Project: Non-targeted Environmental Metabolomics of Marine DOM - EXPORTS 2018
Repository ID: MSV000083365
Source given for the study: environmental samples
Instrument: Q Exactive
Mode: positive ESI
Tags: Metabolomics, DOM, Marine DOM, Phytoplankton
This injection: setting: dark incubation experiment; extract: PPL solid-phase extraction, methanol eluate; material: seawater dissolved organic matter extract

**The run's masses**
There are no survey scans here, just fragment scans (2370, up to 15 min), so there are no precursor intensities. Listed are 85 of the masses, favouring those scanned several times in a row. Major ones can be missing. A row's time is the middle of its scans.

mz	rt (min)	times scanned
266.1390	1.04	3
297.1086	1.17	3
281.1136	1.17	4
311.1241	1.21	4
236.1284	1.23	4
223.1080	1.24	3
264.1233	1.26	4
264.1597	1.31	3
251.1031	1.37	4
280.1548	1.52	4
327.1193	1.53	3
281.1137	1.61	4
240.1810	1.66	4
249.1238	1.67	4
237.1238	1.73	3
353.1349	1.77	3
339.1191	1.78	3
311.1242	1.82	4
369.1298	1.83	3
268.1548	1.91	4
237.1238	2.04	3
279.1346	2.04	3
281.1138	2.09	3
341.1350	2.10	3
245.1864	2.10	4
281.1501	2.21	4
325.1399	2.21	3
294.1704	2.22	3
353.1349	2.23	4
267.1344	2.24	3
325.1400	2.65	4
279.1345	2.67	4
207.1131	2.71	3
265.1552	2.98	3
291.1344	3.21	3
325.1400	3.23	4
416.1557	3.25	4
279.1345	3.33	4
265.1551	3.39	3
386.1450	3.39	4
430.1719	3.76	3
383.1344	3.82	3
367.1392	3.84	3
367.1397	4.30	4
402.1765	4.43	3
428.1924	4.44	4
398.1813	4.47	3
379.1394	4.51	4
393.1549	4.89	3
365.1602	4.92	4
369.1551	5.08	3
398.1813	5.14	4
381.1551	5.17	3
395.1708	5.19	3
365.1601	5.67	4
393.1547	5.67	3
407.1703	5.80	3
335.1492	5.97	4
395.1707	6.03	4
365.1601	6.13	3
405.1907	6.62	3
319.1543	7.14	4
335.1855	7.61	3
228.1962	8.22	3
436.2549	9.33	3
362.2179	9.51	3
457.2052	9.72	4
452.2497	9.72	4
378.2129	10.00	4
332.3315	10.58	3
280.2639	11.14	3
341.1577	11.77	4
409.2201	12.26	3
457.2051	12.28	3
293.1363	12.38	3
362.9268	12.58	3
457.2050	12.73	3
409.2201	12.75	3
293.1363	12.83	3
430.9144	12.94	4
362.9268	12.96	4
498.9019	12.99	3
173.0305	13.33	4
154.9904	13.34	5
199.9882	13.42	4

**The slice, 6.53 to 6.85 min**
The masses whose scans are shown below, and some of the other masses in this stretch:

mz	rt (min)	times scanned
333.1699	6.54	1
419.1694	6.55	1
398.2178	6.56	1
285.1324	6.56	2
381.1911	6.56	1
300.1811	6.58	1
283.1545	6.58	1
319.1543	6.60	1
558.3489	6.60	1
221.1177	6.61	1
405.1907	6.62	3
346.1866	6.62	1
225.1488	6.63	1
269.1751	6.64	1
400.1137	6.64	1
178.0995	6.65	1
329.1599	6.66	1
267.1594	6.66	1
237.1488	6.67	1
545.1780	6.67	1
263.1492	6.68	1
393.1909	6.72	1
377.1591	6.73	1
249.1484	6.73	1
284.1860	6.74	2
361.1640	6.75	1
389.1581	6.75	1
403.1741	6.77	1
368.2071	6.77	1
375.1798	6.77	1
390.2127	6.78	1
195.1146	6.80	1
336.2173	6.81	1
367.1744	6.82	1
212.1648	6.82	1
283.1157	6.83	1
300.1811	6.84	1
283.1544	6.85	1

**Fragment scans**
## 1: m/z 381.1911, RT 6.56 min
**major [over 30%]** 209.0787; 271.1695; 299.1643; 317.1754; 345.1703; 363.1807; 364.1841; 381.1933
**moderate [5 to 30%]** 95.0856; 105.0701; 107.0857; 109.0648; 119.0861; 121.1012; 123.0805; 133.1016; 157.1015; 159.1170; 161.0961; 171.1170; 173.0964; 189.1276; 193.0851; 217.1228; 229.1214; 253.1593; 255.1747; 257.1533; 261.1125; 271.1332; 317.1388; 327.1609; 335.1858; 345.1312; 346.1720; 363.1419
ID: Ion C20H29O7+, likely [M+H]+ of C20H28O7; structure open.
Annotated peaks:
95.0856 C7H11+
105.0701 C8H9+
107.0857 C8H11+
109.0648 C7H9O+
119.0861 C9H11+
121.1012 C9H13+
133.1016 C10H13+
157.1015 C12H13+
159.1170 C12H15+
161.0961 C11H13O+
171.1170 C13H15+
173.0964 C12H13O+
189.1276 C13H17O+ (loss of C7H12O6)
217.1228 C14H17O2+ (loss of C6H12O5)
253.1593 C18H21O+
255.1747 C18H23O+ (loss of C2H6O6)
257.1533 C17H21O2+ (loss of C3H8O5)
261.1125 C15H17O4+ (loss of C5H12O3)
271.1332 C17H19O3+
271.1695 C18H23O2+ (loss of C2H6O5)
299.1643 C19H23O3+
317.1388 C18H21O5+
317.1754 C19H25O4+ (loss of CH2O2 + H2O)
335.1858 C19H27O5+ (loss of CH2O2)
345.1703 C20H25O5+ (loss of 2 H2O)
363.1807 C20H27O6+ (loss of H2O)
381.1933 precursor

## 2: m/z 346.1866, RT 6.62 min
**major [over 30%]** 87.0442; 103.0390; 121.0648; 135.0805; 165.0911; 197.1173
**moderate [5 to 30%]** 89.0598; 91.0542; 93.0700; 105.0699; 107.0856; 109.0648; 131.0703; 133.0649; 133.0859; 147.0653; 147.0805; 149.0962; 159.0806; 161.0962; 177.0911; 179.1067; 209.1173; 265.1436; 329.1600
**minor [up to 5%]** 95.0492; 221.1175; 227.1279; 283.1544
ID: Tentatively O=C(O)COCCOCCOCCOCCOc1ccccc1 or a related isomer (C16H24O7, [M+NH4]+).
Annotated peaks:
87.0442 C4H7O2+
89.0598 C4H9O2+
91.0542 C7H7+
93.0700 C7H9+
95.0492 C6H7O+
103.0390 C4H7O3+
105.0699 C8H9+
107.0856 C8H11+
109.0648 C7H9O+
121.0648 C8H9O+
131.0703 C6H11O3+
133.0649 C9H9O+
133.0859 C6H13O3+
135.0805 C9H11O+
147.0653 C6H11O4+ (loss of C10H17NO3)
147.0805 C10H11O+
149.0962 C10H13O+ (loss of C6H15NO6)
159.0806 C11H11O+
161.0962 C11H13O+
165.0911 C10H13O2+ (loss of C6H15NO5)
177.0911 C11H13O2+
179.1067 C11H15O2+ (loss of C5H13NO5)
197.1173 C11H17O3+ (loss of C5H11NO4)
209.1173 C12H17O3+ (loss of C4H11NO4)
265.1436 C15H21O4+
283.1544 C15H23O5+ (loss of CH5NO2)
329.1600 C16H25O7+ (loss of NH3)
Ranked candidates for C16H24O7 [M+NH4]+:
O=C(O)COCCOCCOCCOCCOc1ccccc1 0.22
not listed 0.78

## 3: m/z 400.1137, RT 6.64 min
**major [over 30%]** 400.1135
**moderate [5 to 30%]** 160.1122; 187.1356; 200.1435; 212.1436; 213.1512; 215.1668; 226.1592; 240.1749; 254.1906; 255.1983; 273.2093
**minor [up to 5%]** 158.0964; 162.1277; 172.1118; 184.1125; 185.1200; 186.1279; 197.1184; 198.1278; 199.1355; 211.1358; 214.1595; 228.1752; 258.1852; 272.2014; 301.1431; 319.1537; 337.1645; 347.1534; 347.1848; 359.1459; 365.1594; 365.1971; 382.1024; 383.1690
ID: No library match. No formula scored well. Neutral losses: H2O to 382.1024. Small ions: 172.1118 C12H14N+, 162.1277 C11H16N+, 160.1122 C11H14N+, 158.0964 C11H12N+.

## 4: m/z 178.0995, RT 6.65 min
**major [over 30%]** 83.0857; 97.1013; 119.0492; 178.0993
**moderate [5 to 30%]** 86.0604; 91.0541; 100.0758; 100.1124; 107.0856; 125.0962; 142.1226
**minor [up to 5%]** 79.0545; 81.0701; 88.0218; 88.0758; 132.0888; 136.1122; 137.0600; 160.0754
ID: Tentatively 8-chlorooctanamide, NC(=O)CCCCCCCCl (C8H16ClNO, [M+H]+). Likely class: Fatty Acyls.
Annotated peaks:
79.0545 C6H7+
81.0701 C6H9+
83.0857 C6H11+ (loss of C2H6ClNO)
86.0604 C4H8NO+ (loss of C4H9Cl)
97.1013 C7H13+ (loss of CH4ClNO)
100.0758 C5H10NO+ (loss of C3H7Cl)
100.1124 C6H14N+ (loss of C2H3ClO)
142.1226 C8H16NO+ (loss of HCl)
178.0993 precursor
Ranked candidates for C8H16ClNO [M+H]+:
8-chlorooctanamide, NC(=O)CCCCCCCCl 0.63
not listed 0.37

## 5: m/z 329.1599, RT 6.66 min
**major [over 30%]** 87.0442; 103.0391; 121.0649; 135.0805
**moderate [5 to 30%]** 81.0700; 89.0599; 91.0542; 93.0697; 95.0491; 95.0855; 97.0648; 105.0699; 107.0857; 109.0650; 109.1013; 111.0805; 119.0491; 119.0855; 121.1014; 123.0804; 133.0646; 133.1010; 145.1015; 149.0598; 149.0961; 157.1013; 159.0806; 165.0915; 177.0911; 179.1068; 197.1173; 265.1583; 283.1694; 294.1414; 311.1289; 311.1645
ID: Elutes with scan 2, and the two masses fit one molecule, C16H24O7, as [M+NH4]+ there and [M+H]+ here. That would make the ion C16H25O7+.
Annotated peaks:
81.0700 C6H9+
87.0442 C4H7O2+
89.0599 C4H9O2+
91.0542 C7H7+
93.0697 C7H9+
95.0491 C6H7O+
95.0855 C7H11+
97.0648 C6H9O+
103.0391 C4H7O3+
105.0699 C8H9+
107.0857 C8H11+
109.0650 C7H9O+
109.1013 C8H13+
111.0805 C7H11O+
119.0491 C8H7O+
119.0855 C9H11+
121.0649 C8H9O+
121.1014 C9H13+
133.0646 C9H9O+ (loss of C7H16O6)
133.1010 C10H13+ (loss of C6H12O7)
135.0805 C9H11O+ (loss of C7H14O6)
145.1015 C11H13+ (loss of C5H12O7)
149.0598 C9H9O2+ (loss of C7H16O5)
149.0961 C10H13O+ (loss of C6H12O6)
157.1013 C12H13+
159.0806 C11H11O+
165.0915 C10H13O2+ (loss of C6H12O5)
177.0911 C11H13O2+ (loss of C5H12O5)
179.1068 C11H15O2+ (loss of C5H10O5)
197.1173 C11H17O3+ (loss of C5H8O4)
Ranked candidates for C16H24O7 [M+H]+:
O=C(O)COCCOCCOCCOCCOc1ccccc1 0.16
not listed 0.84

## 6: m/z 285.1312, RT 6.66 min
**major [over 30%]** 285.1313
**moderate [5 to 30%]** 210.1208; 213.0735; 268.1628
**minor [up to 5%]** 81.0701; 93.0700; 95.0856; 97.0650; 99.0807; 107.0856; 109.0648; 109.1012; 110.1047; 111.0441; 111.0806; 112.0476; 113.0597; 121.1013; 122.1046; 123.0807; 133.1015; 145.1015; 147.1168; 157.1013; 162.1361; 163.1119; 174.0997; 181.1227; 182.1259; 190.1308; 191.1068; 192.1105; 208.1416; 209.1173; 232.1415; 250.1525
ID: Best ion formula, uncertain: C12H22NaO6+. Another ion of the same compound would help confirm this.

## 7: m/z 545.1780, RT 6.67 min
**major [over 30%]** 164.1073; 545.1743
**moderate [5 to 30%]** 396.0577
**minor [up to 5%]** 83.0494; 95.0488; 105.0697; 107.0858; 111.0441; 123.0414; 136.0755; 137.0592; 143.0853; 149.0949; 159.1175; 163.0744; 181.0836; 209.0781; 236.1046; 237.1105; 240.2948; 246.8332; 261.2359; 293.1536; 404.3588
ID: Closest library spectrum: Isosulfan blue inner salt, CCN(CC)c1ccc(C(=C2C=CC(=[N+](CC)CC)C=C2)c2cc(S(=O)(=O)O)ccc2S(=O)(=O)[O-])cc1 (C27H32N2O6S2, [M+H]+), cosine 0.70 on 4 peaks; too weak to name it. No formula scored well. Small ions: 164.1073 C10H14NO+, 159.1175 C12H15+, 143.0853 C11H11+, 136.0755 C8H10NO+, 107.0858 C8H11+, 105.0697 C8H9+.

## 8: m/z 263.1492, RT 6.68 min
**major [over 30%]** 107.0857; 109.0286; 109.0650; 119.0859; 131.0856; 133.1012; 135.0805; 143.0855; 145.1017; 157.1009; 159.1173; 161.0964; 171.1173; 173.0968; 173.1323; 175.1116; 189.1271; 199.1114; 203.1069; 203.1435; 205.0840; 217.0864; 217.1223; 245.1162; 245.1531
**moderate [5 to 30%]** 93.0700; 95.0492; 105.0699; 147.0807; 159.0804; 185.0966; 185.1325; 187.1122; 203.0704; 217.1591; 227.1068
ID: Best ion formula, uncertain: C12H23O6+. The call may need more than this one scan.

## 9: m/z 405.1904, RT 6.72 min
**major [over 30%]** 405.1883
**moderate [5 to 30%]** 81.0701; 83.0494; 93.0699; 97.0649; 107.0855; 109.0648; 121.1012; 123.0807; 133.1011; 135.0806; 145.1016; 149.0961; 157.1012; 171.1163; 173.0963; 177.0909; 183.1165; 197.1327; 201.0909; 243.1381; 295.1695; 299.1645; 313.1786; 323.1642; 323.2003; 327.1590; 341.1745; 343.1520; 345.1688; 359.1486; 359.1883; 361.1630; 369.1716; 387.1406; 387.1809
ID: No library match. No formula scored well. Neutral losses: H2O to 387.1809, C2H6O to 359.1486, C2H4O2 to 345.1688, CH2O2 + H2O to 341.1745. Small ions: 157.1012 C12H13+, 149.0961 C10H13O+, 145.1016 C11H13+, 135.0806 C9H11O+, 133.1011 C10H13+, 121.1012 C9H13+, 109.0648 C7H9O+, 107.0855 C8H11+, 97.0649 C6H9O+, 93.0699 C7H9+, 83.0494 C5H7O+, 81.0701 C6H9+.

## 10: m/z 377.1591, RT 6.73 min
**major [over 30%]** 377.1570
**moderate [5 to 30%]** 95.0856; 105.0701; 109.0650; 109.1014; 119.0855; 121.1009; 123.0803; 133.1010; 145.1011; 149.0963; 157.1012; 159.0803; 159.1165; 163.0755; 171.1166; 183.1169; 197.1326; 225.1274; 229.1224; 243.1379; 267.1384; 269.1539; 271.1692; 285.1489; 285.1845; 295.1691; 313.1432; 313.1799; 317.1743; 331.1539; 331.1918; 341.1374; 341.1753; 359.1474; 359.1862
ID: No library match. No formula scored well. Neutral losses: 2 H2O to 341.1374, CH2O2 to 331.1539, CH2O2 + H2O to 313.1432. Small ions: 171.1166 C13H15+, 159.0803 C11H11O+, 157.1012 C12H13+, 149.0963 C10H13O+, 145.1011 C11H13+, 133.1010 C10H13+, 121.1009 C9H13+, 119.0855 C9H11+, 109.1014 C8H13+, 109.0650 C7H9O+, 105.0701 C8H9+, 95.0856 C7H11+.

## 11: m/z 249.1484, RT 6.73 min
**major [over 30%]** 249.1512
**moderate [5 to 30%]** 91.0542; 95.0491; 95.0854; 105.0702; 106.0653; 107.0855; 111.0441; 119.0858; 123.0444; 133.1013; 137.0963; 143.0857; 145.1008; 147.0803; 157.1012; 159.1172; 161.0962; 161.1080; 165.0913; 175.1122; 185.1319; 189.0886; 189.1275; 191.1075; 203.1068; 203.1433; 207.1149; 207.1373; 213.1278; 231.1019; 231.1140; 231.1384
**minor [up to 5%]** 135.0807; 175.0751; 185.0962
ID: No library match. No formula scored well. Neutral losses: H2O to 231.1384, CH2O2 to 203.1433, C2H6O to 203.1068, C2H4O2 to 189.1275. Small ions: 165.0913 C10H13O2+, 159.1172 C12H15+, 157.1012 C12H13+, 147.0803 C10H11O+, 143.0857 C11H11+, 137.0963 C9H13O+, 135.0807 C9H11O+, 133.1013 C10H13+, 123.0444 C7H7O2+, 119.0858 C9H11+, 111.0441 C6H7O2+, 107.0855 C8H11+, 105.0702 C8H9+, 95.0854 C7H11+, 95.0491 C6H7O+, 91.0542 C7H7+. Possible markers: 91.0542 (benzyl or tropylium).

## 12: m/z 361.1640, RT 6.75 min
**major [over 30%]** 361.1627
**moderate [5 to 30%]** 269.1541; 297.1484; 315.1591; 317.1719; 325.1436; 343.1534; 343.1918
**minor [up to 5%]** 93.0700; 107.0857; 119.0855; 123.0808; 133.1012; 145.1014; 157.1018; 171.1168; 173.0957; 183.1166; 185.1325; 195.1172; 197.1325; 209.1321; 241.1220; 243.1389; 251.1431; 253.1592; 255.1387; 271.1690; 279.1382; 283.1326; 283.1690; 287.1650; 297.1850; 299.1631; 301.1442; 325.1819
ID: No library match. No formula scored well. Neutral losses: H2O to 343.1534, 2 H2O to 325.1436, CH2O2 to 315.1591, CH2O2 + H2O to 297.1484. Small ions: 171.1168 C13H15+, 157.1018 C12H13+, 145.1014 C11H13+, 133.1012 C10H13+, 119.0855 C9H11+, 107.0857 C8H11+, 93.0700 C7H9+.

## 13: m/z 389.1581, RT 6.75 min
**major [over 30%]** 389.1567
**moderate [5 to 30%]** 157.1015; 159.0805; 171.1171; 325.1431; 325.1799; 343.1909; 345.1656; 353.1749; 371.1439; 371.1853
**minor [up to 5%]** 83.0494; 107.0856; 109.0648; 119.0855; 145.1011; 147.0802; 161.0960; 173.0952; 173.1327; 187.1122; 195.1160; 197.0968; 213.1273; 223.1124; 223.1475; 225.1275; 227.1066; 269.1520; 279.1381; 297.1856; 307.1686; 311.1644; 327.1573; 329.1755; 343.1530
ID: Best ion formula, uncertain: C19H26NaO7+.

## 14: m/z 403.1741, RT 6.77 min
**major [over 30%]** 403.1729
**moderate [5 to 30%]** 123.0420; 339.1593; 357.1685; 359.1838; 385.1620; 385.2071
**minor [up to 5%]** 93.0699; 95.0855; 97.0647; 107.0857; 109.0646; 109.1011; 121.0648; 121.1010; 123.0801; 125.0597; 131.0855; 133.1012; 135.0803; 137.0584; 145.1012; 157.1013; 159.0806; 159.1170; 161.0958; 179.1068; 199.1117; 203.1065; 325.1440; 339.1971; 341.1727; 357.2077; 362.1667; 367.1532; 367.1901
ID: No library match. No formula scored well. Neutral losses: 2 H2O to 367.1532, CO2 to 359.1838, CH2O2 to 357.1685. Small ions: 159.1170 C12H15+, 157.1013 C12H13+, 145.1012 C11H13+, 135.0803 C9H11O+, 133.1012 C10H13+, 131.0855 C10H11+, 125.0597 C7H9O2+, 121.1010 C9H13+, 121.0648 C8H9O+, 109.1011 C8H13+, 109.0646 C7H9O+, 107.0857 C8H11+, 97.0647 C6H9O+, 95.0855 C7H11+, 93.0699 C7H9+.

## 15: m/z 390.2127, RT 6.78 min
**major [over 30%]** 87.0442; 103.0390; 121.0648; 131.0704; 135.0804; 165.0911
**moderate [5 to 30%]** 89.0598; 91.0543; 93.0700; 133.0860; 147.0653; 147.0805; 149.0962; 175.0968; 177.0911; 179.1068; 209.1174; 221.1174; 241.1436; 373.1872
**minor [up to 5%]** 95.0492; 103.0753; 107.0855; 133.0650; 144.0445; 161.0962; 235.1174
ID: Tentatively O=C(O)COCCOCCOCCOCCOCCOc1ccccc1 (C18H28O8, [M+NH4]+).
Annotated peaks:
87.0442 C4H7O2+
89.0598 C4H9O2+
91.0543 C7H7+
93.0700 C7H9+
103.0390 C4H7O3+
107.0855 C8H11+
121.0648 C8H9O+
131.0704 C6H11O3+
133.0860 C6H13O3+
135.0804 C9H11O+
147.0653 C6H11O4+
147.0805 C10H11O+
149.0962 C10H13O+
165.0911 C10H13O2+
175.0968 C8H15O4+
177.0911 C11H13O2+
179.1068 C11H15O2+
209.1174 C12H17O3+ (loss of C6H15NO5)
241.1436 C13H21O4+ (loss of C5H11NO4)
373.1872 C18H29O8+ (loss of NH3)
Ranked candidates for C18H28O8 [M+NH4]+:
O=C(O)COCCOCCOCCOCCOCCOc1ccccc1 0.53
not listed 0.47

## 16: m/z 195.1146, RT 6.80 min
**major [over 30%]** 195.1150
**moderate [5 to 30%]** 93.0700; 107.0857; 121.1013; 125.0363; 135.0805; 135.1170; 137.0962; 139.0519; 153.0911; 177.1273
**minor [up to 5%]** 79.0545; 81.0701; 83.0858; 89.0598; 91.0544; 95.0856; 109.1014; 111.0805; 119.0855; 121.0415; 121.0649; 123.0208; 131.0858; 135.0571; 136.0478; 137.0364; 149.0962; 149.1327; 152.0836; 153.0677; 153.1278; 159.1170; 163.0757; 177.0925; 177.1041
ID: Ion formula C8H20O3P+; adduct and structure open.

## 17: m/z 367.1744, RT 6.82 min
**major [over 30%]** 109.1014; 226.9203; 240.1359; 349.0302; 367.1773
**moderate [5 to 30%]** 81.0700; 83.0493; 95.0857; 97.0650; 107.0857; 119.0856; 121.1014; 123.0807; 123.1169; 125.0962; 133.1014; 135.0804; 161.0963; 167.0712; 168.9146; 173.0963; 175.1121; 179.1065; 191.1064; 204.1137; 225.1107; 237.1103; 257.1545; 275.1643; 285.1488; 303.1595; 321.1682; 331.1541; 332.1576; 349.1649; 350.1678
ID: Ion C19H27O7+, likely [M+H]+ of C19H26O7; structure open.
Annotated peaks:
81.0700 C6H9+
83.0493 C5H7O+
95.0857 C7H11+
97.0650 C6H9O+
107.0857 C8H11+
109.1014 C8H13+
119.0856 C9H11+
121.1014 C9H13+
123.1169 C9H15+
125.0962 C8H13O+
133.1014 C10H13+
135.0804 C9H11O+
161.0963 C11H13O+
167.0712 C9H11O3+
173.0963 C12H13O+ (loss of C7H14O6)
175.1121 C12H15O+ (loss of C7H12O6)
179.1065 C11H15O2+ (loss of C8H12O5)
191.1064 C12H15O2+ (loss of C7H12O5)
240.1359 C13H20O4+•
257.1545 C17H21O2+ (loss of C2H6O5)
275.1643 C17H23O3+ (loss of C2H4O4)
285.1488 C18H21O3+
303.1595 C18H23O4+ (loss of CH2O2 + H2O)
331.1541 C19H23O5+ (loss of 2 H2O)
349.1649 C19H25O6+ (loss of H2O)
367.1773 precursor

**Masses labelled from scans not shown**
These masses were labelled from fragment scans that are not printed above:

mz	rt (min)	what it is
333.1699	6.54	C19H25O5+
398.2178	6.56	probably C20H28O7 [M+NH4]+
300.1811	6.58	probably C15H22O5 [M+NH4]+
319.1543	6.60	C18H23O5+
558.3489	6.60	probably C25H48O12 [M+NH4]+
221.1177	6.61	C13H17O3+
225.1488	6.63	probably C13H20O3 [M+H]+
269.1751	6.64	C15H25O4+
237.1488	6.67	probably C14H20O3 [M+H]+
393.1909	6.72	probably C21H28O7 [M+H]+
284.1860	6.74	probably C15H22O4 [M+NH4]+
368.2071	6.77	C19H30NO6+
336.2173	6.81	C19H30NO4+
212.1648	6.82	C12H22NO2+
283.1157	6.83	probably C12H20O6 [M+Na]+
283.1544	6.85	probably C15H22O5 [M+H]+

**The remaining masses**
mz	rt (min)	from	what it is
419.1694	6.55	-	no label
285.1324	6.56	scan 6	tentatively C12H22NaO6+
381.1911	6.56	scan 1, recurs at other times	probably C20H28O7 [M+H]+ (perhaps background, or a peak's tail)
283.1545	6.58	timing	probably [M+H]+ of the molecule that gives 300.1811 (C15H22O5)
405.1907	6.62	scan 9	no label
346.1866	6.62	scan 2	tentatively O=C(O)COCCOCCOCCOCCOc1ccccc1 or an isomer, C16H24O7 [M+NH4]+, usually a lab contaminant
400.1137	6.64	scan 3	no label
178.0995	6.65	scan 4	tentatively 8-chlorooctanamide, C8H16ClNO [M+H]+
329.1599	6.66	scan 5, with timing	probably [M+H]+ of the molecule that gives 346.1866 (tentatively O=C(O)COCCOCCOCCOCCOc1ccccc1 or an isomer), usually a lab contaminant
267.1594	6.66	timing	probably [M+H]+ of the molecule that gives 284.1860 (C15H22O4)
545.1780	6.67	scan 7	no label
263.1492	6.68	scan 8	tentatively C12H23O6+
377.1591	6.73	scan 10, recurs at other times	no label (perhaps background, or a peak's tail)
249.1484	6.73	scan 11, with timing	probably [M+H-H2O]+ of the molecule that gives 284.1860 (C15H22O4)
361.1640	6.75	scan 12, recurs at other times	no label (perhaps background, or a peak's tail)
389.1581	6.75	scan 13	tentatively C19H26NaO7+
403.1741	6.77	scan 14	no label
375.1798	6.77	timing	probably [M+H-H2O]+ of the molecule that gives 393.1909 (C21H28O7)
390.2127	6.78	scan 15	tentatively O=C(O)COCCOCCOCCOCCOCCOc1ccccc1, C18H28O8 [M+NH4]+, usually a lab contaminant
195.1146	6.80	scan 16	probably C8H20O3P+
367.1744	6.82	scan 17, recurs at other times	probably C19H26O7 [M+H]+ (perhaps background, or a peak's tail)
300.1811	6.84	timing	probably [M+NH4]+ of the molecule that gives 283.1544 (C15H22O5)

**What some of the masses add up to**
- At 6.58 min, 2 masses probably come from one molecule, C15H22O5: 300.1811 [M+NH4]+ and 283.1545 [M+H]+.
- At 6.62 min, 2 masses probably come from one molecule, tentatively O=C(O)COCCOCCOCCOCCOc1ccccc1 or an isomer (C16H24O7), usually a lab contaminant: 346.1866 [M+NH4]+ and 329.1599 [M+H]+.
- At 6.72 min, 2 masses probably come from one molecule, C21H28O7: 393.1909 [M+H]+ and 375.1798 [M+H-H2O]+.
- At 6.74 min, 3 masses probably come from one molecule, C15H22O4: 284.1860 [M+NH4]+, 267.1594 [M+H]+ and 249.1484 [M+H-H2O]+.
- At 6.85 min, 2 masses probably come from one molecule, C15H22O5: 283.1544 [M+H]+ and 300.1811 [M+NH4]+.